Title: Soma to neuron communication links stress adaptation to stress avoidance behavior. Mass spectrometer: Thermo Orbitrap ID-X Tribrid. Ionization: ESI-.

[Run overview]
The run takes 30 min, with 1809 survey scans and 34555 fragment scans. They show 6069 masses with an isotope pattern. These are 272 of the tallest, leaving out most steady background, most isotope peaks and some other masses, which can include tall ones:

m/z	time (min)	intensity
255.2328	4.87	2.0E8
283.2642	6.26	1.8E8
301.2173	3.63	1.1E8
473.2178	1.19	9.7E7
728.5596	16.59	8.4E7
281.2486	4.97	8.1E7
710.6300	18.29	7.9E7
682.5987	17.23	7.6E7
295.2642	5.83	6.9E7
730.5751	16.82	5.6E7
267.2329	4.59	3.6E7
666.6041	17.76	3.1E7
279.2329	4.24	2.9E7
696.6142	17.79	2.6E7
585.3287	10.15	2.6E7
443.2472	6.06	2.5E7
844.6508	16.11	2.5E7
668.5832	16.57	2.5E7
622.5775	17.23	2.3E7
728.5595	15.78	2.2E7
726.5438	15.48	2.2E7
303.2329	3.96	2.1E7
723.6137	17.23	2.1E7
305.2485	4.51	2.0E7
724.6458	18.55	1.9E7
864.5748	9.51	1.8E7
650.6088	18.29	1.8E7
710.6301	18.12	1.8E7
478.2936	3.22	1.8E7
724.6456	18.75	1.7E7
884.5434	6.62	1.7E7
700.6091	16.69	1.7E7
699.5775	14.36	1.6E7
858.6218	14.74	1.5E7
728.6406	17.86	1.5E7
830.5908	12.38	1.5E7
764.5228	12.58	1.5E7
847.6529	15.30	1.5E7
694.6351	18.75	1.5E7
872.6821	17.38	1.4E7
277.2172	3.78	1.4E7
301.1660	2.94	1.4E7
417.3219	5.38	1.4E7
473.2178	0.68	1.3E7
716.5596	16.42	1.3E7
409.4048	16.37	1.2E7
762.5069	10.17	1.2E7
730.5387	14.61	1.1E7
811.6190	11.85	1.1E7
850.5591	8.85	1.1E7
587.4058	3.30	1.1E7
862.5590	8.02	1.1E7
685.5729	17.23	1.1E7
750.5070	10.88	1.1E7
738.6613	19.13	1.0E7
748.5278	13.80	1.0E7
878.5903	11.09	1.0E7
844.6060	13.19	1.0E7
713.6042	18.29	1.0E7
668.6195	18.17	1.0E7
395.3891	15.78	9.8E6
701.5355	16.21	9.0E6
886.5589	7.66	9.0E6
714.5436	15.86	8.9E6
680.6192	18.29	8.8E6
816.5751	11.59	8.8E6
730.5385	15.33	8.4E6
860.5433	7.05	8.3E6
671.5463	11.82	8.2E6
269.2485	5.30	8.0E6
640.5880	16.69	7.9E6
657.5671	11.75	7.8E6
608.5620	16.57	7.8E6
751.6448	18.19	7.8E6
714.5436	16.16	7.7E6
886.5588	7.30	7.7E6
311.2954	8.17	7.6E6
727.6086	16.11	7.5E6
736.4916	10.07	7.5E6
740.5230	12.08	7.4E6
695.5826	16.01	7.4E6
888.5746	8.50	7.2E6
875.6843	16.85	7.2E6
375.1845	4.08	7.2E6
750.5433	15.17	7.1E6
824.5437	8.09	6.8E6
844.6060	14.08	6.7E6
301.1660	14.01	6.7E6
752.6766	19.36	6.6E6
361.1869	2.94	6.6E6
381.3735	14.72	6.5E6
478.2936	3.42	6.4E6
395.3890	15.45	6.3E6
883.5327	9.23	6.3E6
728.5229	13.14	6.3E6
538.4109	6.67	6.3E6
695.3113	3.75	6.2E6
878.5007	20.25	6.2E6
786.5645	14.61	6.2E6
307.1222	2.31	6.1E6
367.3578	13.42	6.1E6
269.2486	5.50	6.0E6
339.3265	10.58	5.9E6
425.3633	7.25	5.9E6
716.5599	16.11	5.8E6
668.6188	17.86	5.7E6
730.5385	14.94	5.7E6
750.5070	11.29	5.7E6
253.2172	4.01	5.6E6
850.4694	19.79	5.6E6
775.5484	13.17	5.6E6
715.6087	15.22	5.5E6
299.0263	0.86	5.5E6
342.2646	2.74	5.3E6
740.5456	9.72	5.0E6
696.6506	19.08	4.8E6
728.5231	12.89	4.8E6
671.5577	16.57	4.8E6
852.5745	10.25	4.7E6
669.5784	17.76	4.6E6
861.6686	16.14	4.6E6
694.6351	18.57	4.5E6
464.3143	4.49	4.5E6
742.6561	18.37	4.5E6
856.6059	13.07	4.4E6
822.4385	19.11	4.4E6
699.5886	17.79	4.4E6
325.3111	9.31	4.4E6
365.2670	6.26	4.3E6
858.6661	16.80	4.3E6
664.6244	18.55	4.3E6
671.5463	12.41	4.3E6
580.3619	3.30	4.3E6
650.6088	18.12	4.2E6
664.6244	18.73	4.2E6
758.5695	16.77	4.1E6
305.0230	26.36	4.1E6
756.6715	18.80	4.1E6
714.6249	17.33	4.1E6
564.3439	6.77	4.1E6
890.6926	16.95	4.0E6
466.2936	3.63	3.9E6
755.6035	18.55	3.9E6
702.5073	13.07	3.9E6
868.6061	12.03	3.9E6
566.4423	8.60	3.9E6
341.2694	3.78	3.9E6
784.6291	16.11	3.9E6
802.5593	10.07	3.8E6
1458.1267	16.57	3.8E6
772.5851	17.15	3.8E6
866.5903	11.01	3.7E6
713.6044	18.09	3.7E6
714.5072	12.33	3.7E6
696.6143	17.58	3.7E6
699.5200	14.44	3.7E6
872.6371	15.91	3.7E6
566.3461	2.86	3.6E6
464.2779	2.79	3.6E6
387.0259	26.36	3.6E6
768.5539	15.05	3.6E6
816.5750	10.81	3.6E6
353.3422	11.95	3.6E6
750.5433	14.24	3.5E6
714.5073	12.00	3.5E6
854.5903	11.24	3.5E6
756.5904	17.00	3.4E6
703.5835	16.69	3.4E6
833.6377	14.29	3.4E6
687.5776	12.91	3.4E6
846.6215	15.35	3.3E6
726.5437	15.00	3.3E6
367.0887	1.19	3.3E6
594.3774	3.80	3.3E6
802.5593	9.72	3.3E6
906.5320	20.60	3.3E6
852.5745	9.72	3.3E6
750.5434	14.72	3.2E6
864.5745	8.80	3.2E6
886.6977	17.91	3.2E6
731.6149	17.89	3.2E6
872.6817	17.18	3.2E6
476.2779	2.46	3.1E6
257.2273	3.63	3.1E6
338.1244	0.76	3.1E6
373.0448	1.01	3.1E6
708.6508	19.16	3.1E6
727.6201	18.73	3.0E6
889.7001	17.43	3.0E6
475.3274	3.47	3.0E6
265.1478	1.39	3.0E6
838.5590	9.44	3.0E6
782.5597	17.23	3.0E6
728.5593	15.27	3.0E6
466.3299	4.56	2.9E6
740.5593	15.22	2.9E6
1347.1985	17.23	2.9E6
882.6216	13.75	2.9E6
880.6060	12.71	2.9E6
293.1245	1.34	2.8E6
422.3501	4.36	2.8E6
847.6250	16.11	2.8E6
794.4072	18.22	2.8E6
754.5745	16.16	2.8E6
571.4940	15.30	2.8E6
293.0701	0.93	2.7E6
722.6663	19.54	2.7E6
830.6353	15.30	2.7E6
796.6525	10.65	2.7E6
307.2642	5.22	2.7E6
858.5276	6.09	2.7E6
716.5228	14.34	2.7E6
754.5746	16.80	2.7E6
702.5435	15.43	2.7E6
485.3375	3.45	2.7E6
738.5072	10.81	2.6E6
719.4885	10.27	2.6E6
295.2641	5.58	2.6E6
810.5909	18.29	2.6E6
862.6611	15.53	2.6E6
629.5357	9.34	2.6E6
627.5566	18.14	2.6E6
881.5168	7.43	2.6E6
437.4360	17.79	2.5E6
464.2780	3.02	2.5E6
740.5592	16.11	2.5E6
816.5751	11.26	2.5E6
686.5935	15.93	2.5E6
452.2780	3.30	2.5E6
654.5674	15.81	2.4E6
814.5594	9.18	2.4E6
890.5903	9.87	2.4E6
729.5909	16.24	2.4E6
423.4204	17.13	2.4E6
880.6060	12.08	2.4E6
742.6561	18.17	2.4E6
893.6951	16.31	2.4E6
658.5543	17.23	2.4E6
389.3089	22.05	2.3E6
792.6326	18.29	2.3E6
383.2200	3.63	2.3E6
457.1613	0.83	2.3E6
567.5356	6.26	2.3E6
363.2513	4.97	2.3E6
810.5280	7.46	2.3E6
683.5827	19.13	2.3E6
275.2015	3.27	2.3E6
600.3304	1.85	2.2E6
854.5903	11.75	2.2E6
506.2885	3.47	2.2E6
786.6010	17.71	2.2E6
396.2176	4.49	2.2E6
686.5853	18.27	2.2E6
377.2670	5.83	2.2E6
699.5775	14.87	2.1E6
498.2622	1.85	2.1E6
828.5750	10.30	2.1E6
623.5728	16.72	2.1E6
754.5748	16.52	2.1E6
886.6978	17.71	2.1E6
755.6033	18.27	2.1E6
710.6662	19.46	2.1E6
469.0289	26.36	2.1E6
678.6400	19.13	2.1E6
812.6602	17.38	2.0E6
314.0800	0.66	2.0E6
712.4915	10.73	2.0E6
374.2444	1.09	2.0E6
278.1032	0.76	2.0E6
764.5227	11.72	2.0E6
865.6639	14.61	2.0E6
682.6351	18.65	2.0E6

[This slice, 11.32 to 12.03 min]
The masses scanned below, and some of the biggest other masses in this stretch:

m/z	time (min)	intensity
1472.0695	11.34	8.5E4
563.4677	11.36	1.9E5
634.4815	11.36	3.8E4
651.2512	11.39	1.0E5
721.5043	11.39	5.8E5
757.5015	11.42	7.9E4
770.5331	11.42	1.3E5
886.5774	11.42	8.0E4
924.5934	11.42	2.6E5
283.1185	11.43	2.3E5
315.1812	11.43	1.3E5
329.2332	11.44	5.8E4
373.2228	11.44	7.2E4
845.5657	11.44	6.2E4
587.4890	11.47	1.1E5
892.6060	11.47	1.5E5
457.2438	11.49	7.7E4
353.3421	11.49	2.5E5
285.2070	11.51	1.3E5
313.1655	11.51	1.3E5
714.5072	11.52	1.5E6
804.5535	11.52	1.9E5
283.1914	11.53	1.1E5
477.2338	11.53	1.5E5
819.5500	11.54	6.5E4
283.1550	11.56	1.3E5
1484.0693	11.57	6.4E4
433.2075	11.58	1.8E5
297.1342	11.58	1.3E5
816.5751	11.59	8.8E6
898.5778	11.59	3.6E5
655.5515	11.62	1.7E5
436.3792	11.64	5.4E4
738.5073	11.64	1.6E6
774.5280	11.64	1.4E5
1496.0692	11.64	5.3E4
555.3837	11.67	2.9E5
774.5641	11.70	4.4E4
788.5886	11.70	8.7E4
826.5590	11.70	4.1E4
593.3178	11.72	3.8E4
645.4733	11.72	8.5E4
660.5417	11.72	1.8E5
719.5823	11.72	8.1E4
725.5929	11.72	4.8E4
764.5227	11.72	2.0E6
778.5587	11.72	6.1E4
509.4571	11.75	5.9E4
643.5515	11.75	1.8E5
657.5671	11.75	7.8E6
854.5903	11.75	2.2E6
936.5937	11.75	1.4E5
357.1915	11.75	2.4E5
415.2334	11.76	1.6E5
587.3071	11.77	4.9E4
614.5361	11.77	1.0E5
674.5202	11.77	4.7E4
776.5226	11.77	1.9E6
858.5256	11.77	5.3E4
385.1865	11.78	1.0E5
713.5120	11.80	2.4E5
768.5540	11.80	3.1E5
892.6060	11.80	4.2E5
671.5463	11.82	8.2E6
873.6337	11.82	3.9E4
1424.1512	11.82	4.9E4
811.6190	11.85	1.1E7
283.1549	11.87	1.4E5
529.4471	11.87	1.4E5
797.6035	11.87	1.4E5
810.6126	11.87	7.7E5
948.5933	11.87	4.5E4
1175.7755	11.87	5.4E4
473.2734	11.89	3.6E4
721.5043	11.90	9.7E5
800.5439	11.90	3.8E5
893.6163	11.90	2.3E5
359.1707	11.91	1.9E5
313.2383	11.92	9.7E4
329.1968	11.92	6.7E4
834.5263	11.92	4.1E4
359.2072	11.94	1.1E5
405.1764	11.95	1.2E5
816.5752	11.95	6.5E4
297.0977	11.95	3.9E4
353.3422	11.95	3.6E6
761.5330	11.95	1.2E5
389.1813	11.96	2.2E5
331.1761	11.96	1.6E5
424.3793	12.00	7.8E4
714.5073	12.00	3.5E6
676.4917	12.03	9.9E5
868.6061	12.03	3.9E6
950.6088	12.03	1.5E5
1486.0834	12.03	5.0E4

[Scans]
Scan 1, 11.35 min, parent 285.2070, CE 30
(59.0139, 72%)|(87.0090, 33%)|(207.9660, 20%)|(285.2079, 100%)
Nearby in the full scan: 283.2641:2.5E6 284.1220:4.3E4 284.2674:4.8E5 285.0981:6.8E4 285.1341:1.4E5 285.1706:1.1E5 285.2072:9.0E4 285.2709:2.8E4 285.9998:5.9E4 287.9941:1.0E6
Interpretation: Likely formula C16H30O4 ([M-H]-, ion C16H29O4-). The spectrum may be mixed.
Peak formulas, by exact mass: 59.0139: C2H3O2-; 87.0090: C3H3O3- (C13H26O lost); 285.2079: precursor

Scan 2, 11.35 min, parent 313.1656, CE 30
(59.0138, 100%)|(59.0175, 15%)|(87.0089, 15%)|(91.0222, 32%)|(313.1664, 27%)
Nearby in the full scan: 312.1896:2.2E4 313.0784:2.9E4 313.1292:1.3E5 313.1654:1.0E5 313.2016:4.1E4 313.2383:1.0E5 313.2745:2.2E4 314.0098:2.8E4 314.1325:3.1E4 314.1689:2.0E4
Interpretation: Ion formula probably C16H25O6-. This scan alone may not settle the call. The spectrum may be mixed.
Peak formulas, by exact mass: 59.0138: C2H3O2-; 87.0089: C3H3O3-; 313.1664: precursor

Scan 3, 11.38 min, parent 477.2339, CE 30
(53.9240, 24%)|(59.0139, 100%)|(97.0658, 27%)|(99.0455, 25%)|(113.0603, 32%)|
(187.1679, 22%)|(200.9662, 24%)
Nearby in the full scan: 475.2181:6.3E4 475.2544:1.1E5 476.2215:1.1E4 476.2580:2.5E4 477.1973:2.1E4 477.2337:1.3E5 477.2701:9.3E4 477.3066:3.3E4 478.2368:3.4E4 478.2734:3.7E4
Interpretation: Ion formula probably C22H37O11-. The spectrum may be mixed.
Peak formulas, by exact mass: 59.0139: C2H3O2-; 97.0658: C6H9O-; 99.0455: C5H7O2-; 113.0603: C6H9O2-

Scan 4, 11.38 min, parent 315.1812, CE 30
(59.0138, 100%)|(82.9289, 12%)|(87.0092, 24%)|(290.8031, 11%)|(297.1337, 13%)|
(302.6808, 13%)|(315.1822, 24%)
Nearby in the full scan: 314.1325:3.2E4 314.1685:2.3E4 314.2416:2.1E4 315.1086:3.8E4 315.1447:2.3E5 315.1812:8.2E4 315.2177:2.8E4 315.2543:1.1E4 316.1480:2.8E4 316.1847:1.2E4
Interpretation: Ion formula C16H27O6-; adduct and structure open. This scan alone may not settle the call. The spectrum may be mixed.
Peak formulas, by exact mass: 59.0138: C2H3O2-; 87.0092: C3H3O3-; 315.1822: precursor

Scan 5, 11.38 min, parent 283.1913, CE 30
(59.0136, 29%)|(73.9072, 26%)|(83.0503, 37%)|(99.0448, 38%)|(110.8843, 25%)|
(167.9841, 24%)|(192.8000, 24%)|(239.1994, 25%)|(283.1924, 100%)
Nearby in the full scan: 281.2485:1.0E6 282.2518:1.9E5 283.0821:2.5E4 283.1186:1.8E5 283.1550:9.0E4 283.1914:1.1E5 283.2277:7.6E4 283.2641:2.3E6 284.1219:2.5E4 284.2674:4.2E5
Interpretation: Ion formula probably C16H27O4-. The spectrum may be mixed.

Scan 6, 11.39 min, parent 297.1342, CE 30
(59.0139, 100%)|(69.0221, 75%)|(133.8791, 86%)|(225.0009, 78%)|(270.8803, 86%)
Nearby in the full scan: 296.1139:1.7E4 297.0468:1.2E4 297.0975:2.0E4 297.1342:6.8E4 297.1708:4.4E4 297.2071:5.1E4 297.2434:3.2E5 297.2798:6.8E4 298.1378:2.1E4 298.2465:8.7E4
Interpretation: Ion formula probably C15H21O6-. This scan alone may not settle the call. The spectrum may be mixed.

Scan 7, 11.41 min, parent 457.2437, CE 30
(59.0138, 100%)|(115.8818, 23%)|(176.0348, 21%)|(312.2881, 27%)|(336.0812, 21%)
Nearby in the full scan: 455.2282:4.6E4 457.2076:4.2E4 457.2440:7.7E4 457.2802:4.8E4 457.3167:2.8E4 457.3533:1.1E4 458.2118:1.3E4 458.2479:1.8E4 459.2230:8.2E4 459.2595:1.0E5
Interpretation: Ion formula probably C23H37O9-. The spectrum may be mixed.
Peak formulas, by exact mass: 59.0138: C2H3O2-

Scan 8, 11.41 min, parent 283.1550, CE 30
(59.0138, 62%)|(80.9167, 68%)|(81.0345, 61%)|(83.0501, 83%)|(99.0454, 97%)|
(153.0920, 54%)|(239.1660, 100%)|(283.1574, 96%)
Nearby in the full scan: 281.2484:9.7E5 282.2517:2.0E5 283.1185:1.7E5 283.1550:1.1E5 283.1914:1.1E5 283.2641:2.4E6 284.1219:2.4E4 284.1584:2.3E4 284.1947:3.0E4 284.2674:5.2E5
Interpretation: Ion formula probably C15H23O5-. The spectrum may be mixed.
Peak formulas, by exact mass: 59.0138: C2H3O2-; 81.0345: C5H5O-; 83.0501: C5H7O-; 99.0454: C5H7O2- (C10H16O3 lost); 153.0920: C9H13O2- (C6H10O3 lost); 239.1660: C14H23O3- (CO2 lost); 283.1574: precursor

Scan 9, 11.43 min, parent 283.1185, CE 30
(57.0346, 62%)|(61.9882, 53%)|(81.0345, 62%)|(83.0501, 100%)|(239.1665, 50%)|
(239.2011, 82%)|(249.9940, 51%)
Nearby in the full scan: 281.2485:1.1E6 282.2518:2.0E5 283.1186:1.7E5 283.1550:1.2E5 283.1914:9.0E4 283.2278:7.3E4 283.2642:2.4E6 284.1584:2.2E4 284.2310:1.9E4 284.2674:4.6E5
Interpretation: Ion formula probably C14H19O6-. This scan alone may not settle the call. The spectrum may be mixed.

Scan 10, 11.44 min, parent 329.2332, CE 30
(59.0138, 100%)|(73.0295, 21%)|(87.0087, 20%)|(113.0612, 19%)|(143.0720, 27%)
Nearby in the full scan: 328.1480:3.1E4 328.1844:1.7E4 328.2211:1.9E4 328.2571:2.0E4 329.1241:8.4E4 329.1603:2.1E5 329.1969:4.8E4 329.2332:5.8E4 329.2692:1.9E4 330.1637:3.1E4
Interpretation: Ion formula C18H33O5-; adduct and structure open.
Peak formulas, by exact mass: 59.0138: C2H3O2-; 73.0295: C3H5O2-; 87.0087: C3H3O3-; 113.0612: C6H9O2-; 143.0720: C7H11O3- (C11H22O2 lost)

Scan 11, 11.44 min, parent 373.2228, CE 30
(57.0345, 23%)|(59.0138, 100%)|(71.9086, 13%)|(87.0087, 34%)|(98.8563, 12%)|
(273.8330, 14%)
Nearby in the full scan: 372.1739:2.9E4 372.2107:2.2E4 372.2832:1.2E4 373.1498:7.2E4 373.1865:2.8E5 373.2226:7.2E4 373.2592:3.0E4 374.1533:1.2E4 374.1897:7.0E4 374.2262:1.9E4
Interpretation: Ion formula C19H33O7-; adduct and structure open.
Peak formulas, by exact mass: 57.0345: C3H5O-; 59.0138: C2H3O2-; 87.0087: C3H3O3-

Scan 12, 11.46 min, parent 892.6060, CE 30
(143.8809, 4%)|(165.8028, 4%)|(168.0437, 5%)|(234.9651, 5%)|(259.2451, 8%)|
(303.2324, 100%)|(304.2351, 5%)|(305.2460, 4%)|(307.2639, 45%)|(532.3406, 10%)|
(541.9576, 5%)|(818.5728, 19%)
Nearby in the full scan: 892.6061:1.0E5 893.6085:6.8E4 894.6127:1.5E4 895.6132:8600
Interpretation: [M+CH3COO]- of PC 20:2_20:4, C48H84NO8P (rule-based lipid annotation). Chain lengths come from the fragments; sn-positions and double-bond positions are open.
Peak formulas, by exact mass: 168.0437: C4H11NO4P-; 234.9651: C6H4O8P-; 303.2324: C20H31O2-; 307.2639: C20H35O2-; 532.3406: C27H51NO7P-; 818.5728: C47H81NO8P- (C3H6O2 lost)

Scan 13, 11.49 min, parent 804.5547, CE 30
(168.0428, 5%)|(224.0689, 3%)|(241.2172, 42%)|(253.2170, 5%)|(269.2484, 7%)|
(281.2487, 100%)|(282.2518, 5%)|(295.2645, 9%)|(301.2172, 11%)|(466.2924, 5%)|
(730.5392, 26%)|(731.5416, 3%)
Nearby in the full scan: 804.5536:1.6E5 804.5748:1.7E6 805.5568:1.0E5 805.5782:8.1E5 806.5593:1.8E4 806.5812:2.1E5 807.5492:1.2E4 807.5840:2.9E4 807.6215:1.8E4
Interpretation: Likely formula C46H80NO8P ([M-H]-, ion C46H79NO8P-).
Peak formulas, by exact mass: 168.0428: C4H11NO4P-; 241.2172: C15H29O2-; 253.2170: C16H29O2-; 269.2484: C17H33O2-; 281.2487: C18H33O2-; 295.2645: C19H35O2-; 301.2172: C20H29O2-

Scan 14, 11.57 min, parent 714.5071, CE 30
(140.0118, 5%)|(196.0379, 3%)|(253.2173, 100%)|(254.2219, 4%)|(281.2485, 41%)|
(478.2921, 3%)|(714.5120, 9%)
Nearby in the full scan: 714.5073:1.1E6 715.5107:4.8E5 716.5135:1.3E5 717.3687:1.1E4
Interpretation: PE 16:1_18:1, C39H74NO8P, [M-H]-; phosphatidylethanolamine by its class-specific fragments. Double-bond positions are not determined.
Peak formulas, by exact mass: 140.0118: C2H7NO4P-; 253.2173: C16H29O2-; 281.2485: C18H33O2-; 714.5120: precursor

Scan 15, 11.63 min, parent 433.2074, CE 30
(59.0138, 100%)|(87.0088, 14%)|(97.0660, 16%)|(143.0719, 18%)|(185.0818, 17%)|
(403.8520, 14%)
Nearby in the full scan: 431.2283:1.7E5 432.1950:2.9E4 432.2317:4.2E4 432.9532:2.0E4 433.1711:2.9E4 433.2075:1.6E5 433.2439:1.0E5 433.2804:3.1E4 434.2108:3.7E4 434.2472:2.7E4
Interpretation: Ion formula C20H33O10-; adduct and structure open.
Peak formulas, by exact mass: 59.0138: C2H3O2-; 87.0088: C3H3O3-; 97.0660: C6H9O-; 143.0719: C7H11O3-; 185.0818: C9H13O4-

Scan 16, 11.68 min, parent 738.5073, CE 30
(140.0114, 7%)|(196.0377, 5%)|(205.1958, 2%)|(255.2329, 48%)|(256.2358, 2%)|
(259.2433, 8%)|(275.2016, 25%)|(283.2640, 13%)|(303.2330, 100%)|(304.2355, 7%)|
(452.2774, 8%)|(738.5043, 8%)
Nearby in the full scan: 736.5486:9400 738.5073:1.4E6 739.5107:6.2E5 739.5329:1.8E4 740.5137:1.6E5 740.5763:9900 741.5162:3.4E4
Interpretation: PE 16:0_20:4, C41H74NO8P, [M-H]-; phosphatidylethanolamine by its class-specific fragments.
Peak formulas, by exact mass: 140.0114: C2H7NO4P-; 196.0377: C5H11NO5P-; 255.2329: C16H31O2-; 259.2433: C19H31-; 275.2016: C18H27O2-; 283.2640: C18H35O2-; 303.2330: C20H31O2-; 452.2774: C21H43NO7P-; 738.5043: precursor

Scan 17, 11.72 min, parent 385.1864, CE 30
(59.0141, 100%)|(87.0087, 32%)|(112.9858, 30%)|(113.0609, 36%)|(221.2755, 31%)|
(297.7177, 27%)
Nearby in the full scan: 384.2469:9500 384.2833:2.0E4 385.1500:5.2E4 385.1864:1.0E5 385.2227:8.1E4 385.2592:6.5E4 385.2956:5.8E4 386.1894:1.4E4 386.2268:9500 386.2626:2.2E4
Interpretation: Ion formula C19H29O8-; adduct and structure open.
Peak formulas, by exact mass: 59.0141: C2H3O2-; 87.0087: C3H3O3-; 113.0609: C6H9O2-

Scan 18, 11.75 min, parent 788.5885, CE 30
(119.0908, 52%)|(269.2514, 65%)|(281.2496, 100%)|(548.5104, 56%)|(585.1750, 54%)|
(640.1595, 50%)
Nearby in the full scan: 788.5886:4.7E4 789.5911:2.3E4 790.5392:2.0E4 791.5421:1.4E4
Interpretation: Ion formula probably C43H82NO11-. Much of the strong signal is not assigned to this ion.

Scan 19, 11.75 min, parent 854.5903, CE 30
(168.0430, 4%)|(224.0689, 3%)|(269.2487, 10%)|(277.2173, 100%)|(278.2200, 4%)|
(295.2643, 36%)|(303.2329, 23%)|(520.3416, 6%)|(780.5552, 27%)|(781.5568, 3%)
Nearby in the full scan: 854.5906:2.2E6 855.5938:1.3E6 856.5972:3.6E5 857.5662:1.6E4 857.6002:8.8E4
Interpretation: Lipid: PC 18:3_19:1 (C45H82NO8P, [M+CH3COO]-). Chain lengths come from the fragments; sn-positions and double-bond positions are open.
Peak formulas, by exact mass: 269.2487: C17H33O2-; 277.2173: C18H29O2-; 295.2643: C19H35O2-; 303.2329: C20H31O2-; 520.3416: C26H51NO7P-; 780.5552: C44H79NO8P- (C3H6O2 lost)

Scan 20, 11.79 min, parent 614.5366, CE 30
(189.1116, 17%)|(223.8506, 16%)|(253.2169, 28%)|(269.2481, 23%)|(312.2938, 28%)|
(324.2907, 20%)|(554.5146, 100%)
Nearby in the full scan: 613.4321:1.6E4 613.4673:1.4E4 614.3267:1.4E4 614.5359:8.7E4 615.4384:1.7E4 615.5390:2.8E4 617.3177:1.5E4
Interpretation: Lipid Cer 34:0;O3 (C34H69NO4, [M+CH3COO]-); chains and positions are not fixed.
Peak formulas, by exact mass: 253.2169: C16H29O2-; 269.2481: C17H33O2-; 324.2907: C20H38NO2-; 554.5146: C34H68NO4- (C2H4O2 lost)

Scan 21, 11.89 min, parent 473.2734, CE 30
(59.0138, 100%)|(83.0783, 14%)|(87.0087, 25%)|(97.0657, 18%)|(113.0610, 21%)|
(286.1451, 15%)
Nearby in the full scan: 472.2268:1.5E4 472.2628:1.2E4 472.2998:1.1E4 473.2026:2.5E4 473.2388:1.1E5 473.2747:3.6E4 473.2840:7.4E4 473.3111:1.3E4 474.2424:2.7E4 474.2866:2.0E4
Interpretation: Not annotated. The spectrum may be mixed.

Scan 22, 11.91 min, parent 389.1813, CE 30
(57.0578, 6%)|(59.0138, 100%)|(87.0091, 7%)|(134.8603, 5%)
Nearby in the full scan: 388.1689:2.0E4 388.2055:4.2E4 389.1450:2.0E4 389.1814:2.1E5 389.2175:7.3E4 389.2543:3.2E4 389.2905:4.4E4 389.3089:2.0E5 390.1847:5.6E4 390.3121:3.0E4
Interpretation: Ion formula C18H29O9-; adduct and structure open.
Peak formulas, by exact mass: 59.0138: C2H3O2-; 87.0091: C3H3O3-

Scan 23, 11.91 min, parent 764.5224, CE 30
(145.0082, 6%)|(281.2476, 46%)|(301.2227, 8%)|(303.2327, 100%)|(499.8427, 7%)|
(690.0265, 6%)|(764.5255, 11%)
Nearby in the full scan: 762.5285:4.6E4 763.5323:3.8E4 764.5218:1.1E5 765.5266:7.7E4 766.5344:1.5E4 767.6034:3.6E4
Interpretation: Likely formula C43H76NO8P ([M-H]-, ion C43H75NO8P-). Likely class: Glycerophospholipids.
Peak formulas, by exact mass: 281.2476: C18H33O2-; 303.2327: C20H31O2-; 764.5255: precursor

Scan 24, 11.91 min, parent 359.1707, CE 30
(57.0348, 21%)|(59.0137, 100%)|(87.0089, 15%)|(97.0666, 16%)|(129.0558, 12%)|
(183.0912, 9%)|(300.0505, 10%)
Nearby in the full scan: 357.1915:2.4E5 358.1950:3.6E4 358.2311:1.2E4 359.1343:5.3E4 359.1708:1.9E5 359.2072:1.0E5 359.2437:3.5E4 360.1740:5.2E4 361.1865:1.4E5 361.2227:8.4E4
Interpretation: Ion formula C17H27O8-; adduct and structure open.
Peak formulas, by exact mass: 57.0348: C3H5O-; 59.0137: C2H3O2-; 87.0089: C3H3O3-; 97.0666: C6H9O-; 129.0558: C6H9O3-

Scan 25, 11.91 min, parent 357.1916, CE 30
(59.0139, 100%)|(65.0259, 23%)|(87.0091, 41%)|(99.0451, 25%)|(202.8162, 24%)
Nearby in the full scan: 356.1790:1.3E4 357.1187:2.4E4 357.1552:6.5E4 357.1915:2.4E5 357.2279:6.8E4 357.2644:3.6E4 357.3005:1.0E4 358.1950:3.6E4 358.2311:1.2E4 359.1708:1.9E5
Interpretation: Ion formula C18H29O7-; adduct and structure open.
Peak formulas, by exact mass: 59.0139: C2H3O2-; 87.0091: C3H3O3-; 99.0451: C5H7O2-

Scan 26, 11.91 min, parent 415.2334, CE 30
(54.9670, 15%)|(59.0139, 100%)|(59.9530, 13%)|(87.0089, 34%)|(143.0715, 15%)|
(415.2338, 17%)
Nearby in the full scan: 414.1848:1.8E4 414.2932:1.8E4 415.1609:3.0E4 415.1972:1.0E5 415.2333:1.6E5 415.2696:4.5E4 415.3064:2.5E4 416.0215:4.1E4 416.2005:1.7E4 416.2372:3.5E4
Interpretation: Ion formula C21H35O8-; adduct and structure open.
Peak formulas, by exact mass: 59.0139: C2H3O2-; 87.0089: C3H3O3-; 143.0715: C7H11O3-; 415.2338: precursor

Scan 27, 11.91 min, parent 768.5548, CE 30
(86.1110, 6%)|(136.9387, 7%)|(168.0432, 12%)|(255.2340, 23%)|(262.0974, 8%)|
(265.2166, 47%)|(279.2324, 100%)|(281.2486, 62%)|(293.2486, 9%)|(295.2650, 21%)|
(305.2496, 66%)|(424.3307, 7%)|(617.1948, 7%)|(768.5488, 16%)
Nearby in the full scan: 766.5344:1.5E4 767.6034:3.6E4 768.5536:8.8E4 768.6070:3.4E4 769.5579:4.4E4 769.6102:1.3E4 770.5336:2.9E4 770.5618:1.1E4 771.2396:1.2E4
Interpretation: Lipid PE 38:3 (C43H80NO8P, [M-H]-); chains and positions are not fixed.
Peak formulas, by exact mass: 168.0432: C4H11NO4P-; 265.2166: C17H29O2-; 279.2324: C18H31O2-; 281.2486: C18H33O2-; 293.2486: C19H33O2-; 295.2650: C19H35O2-; 768.5488: precursor

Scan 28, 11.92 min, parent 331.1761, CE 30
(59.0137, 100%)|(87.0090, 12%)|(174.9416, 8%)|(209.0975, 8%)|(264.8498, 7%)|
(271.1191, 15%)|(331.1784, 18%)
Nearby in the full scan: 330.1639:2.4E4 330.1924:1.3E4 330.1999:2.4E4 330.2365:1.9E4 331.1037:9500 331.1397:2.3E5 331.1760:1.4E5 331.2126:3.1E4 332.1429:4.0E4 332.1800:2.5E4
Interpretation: Ion formula C16H27O7-; adduct and structure open.
Peak formulas, by exact mass: 59.0137: C2H3O2-; 87.0090: C3H3O3-; 271.1191: C13H19O6- (C3H8O lost); 331.1784: precursor

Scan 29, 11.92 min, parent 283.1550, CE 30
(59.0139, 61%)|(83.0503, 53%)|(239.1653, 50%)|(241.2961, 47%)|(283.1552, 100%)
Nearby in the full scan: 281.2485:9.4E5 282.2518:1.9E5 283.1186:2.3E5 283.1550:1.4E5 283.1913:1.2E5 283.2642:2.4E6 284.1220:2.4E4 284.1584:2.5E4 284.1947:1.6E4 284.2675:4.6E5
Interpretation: Ion formula C15H23O5-; adduct and structure open.
Peak formulas, by exact mass: 59.0139: C2H3O2-; 83.0503: C5H7O-; 239.1653: C14H23O3- (CO2 lost); 283.1552: precursor

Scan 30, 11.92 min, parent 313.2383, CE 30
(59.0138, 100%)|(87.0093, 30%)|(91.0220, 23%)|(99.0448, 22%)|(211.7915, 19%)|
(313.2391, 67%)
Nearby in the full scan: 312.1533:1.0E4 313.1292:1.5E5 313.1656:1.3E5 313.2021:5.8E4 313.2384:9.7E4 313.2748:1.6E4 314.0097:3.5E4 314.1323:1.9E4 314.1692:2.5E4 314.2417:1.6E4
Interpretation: Ion formula C18H33O4-; adduct and structure open.
Peak formulas, by exact mass: 59.0138: C2H3O2-; 87.0093: C3H3O3-; 99.0448: C5H7O2-; 313.2391: precursor

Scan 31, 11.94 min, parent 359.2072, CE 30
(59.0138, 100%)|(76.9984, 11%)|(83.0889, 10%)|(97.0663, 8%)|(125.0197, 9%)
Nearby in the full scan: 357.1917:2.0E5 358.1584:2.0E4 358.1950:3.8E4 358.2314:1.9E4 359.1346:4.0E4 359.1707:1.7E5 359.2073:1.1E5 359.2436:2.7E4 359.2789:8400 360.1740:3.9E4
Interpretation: Ion formula C18H31O7-; adduct and structure open.
Peak formulas, by exact mass: 59.0138: C2H3O2-; 97.0663: C6H9O-

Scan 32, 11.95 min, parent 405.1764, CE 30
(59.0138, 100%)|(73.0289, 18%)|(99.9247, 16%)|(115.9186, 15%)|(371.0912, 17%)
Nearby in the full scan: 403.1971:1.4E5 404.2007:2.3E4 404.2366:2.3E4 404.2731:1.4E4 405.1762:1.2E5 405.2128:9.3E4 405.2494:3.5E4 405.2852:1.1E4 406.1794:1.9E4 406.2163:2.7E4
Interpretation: Ion formula C18H29O10-; adduct and structure open.
Peak formulas, by exact mass: 59.0138: C2H3O2-; 73.0289: C3H5O2-

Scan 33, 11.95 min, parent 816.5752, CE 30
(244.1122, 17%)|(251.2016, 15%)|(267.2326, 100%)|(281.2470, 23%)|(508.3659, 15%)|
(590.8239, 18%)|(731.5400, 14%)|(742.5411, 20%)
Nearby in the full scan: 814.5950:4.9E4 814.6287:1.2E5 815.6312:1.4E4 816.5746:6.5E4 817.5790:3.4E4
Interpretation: [M+CH3COO]- of PC 17:1_17:1, C42H80NO8P (rule-based lipid annotation). Double-bond positions are not determined.
Peak formulas, by exact mass: 244.1122: C18H14N-; 251.2016: C16H27O2-; 267.2326: C17H31O2-; 742.5411: C41H77NO8P- (C3H6O2 lost)

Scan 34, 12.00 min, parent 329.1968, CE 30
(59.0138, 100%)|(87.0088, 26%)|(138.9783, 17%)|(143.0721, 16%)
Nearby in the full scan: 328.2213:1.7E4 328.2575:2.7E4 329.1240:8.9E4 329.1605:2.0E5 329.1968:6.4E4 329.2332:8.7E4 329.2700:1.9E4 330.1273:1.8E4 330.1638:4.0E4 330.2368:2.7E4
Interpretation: Ion formula probably C17H29O6-. The spectrum may be mixed.
Peak formulas, by exact mass: 59.0138: C2H3O2-; 87.0088: C3H3O3-; 143.0721: C7H11O3- (C10H18O3 lost)

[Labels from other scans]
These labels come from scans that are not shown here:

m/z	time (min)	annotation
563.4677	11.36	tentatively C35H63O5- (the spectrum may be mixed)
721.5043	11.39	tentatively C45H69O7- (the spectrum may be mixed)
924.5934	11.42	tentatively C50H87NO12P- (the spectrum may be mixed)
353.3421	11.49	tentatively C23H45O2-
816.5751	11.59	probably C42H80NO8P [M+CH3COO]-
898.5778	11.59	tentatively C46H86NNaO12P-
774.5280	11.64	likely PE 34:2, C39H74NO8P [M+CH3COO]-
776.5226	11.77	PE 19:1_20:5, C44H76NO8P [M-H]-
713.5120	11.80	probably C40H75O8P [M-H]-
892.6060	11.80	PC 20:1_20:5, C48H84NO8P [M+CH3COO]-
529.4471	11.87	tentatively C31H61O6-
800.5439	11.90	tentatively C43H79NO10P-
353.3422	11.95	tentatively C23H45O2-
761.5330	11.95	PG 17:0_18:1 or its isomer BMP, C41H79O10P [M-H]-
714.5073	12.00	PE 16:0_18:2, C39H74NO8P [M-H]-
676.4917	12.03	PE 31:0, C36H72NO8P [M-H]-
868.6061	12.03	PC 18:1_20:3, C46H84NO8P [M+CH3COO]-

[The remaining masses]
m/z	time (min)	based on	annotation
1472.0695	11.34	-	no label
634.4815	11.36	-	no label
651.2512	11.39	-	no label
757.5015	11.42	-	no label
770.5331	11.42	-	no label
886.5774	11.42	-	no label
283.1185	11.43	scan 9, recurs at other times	tentatively C14H19O6- (the spectrum may be mixed) (perhaps background, or a peak's tail)
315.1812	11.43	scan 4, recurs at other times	probably C16H27O6- (the spectrum may be mixed) (perhaps background, or a peak's tail)
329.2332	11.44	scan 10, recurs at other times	C18H33O5- (perhaps background, or a peak's tail)
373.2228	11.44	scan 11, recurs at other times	C19H33O7- (perhaps background, or a peak's tail)
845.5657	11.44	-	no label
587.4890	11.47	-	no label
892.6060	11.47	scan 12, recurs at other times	PC 20:2_20:4, C48H84NO8P [M+CH3COO]- (perhaps background, or a peak's tail)
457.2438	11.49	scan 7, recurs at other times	tentatively C23H37O9- (the spectrum may be mixed) (perhaps background, or a peak's tail)
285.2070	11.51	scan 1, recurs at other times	probably C16H30O4 [M-H]- (the spectrum may be mixed) (perhaps background, or a peak's tail)
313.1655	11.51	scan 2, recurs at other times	tentatively C16H25O6- (the spectrum may be mixed) (perhaps background, or a peak's tail)
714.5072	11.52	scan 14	PE 16:1_18:1, C39H74NO8P [M-H]-
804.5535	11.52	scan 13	probably C46H80NO8P [M-H]-
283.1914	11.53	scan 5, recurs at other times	tentatively C16H27O4- (the spectrum may be mixed) (perhaps background, or a peak's tail)
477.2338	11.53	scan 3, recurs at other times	tentatively C22H37O11- (the spectrum may be mixed) (perhaps background, or a peak's tail)
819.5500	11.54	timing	probably [M+NO3]- of the molecule that gives 816.5751 (C42H80NO8P)
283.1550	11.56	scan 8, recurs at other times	tentatively C15H23O5- (the spectrum may be mixed) (perhaps background, or a peak's tail)
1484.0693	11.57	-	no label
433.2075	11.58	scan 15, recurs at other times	C20H33O10- (perhaps background, or a peak's tail)
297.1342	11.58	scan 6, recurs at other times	tentatively C15H21O6- (the spectrum may be mixed) (perhaps background, or a peak's tail)
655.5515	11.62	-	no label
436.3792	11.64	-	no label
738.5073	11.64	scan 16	PE 16:0_20:4, C41H74NO8P [M-H]-
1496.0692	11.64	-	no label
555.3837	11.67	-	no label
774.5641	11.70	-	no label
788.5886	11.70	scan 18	tentatively C43H82NO11- (the spectrum may be mixed)
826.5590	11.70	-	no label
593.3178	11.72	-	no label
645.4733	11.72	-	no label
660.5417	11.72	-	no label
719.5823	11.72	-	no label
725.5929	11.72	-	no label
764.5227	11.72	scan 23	probably C43H76NO8P [M-H]-
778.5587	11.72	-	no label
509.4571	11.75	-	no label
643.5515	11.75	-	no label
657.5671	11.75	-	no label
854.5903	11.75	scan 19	PC 18:3_19:1, C45H82NO8P [M+CH3COO]-
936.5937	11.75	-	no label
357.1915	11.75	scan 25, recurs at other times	C18H29O7- (perhaps background, or a peak's tail)
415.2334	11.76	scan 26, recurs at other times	C21H35O8- (perhaps background, or a peak's tail)
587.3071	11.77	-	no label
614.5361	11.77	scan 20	Cer 34:0;O3, C34H69NO4 [M+CH3COO]-
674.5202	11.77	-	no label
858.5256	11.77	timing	probably [M-H+CH3COONa]- of the molecule that gives 776.5226 (PE 19:1_20:5)
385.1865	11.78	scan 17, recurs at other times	C19H29O8- (perhaps background, or a peak's tail)
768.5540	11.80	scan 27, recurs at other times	PE 38:3, C43H80NO8P [M-H]- (perhaps background, or a peak's tail)
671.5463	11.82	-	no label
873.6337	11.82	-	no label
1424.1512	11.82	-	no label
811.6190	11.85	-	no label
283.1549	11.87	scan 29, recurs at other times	C15H23O5- (perhaps background, or a peak's tail)
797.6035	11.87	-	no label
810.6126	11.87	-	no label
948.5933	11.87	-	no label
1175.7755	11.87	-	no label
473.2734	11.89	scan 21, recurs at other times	no label (perhaps background, or a peak's tail)
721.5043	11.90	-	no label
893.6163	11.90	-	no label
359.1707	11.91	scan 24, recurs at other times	C17H27O8- (perhaps background, or a peak's tail)
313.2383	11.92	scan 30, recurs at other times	C18H33O4- (perhaps background, or a peak's tail)
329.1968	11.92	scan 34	tentatively C17H29O6- (the spectrum may be mixed)
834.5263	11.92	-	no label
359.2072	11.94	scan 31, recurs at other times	C18H31O7- (perhaps background, or a peak's tail)
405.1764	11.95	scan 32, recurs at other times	C18H29O10- (perhaps background, or a peak's tail)
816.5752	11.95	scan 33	PC 17:1_17:1, C42H80NO8P [M+CH3COO]-
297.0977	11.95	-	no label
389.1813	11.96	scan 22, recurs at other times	C18H29O9- (perhaps background, or a peak's tail)
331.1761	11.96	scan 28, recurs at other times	C16H27O7- (perhaps background, or a peak's tail)
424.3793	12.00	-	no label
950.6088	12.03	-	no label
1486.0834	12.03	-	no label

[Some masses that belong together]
- At 11.59 min, 2 masses probably come from one molecule, C42H80NO8P: 816.5751 [M+CH3COO]- and 819.5500 [M+NO3]-.
- At 11.77 min, 2 masses probably come from one molecule, PE 19:1_20:5 (C44H76NO8P): 776.5226 [M-H]- and 858.5256 [M-H+CH3COONa]-.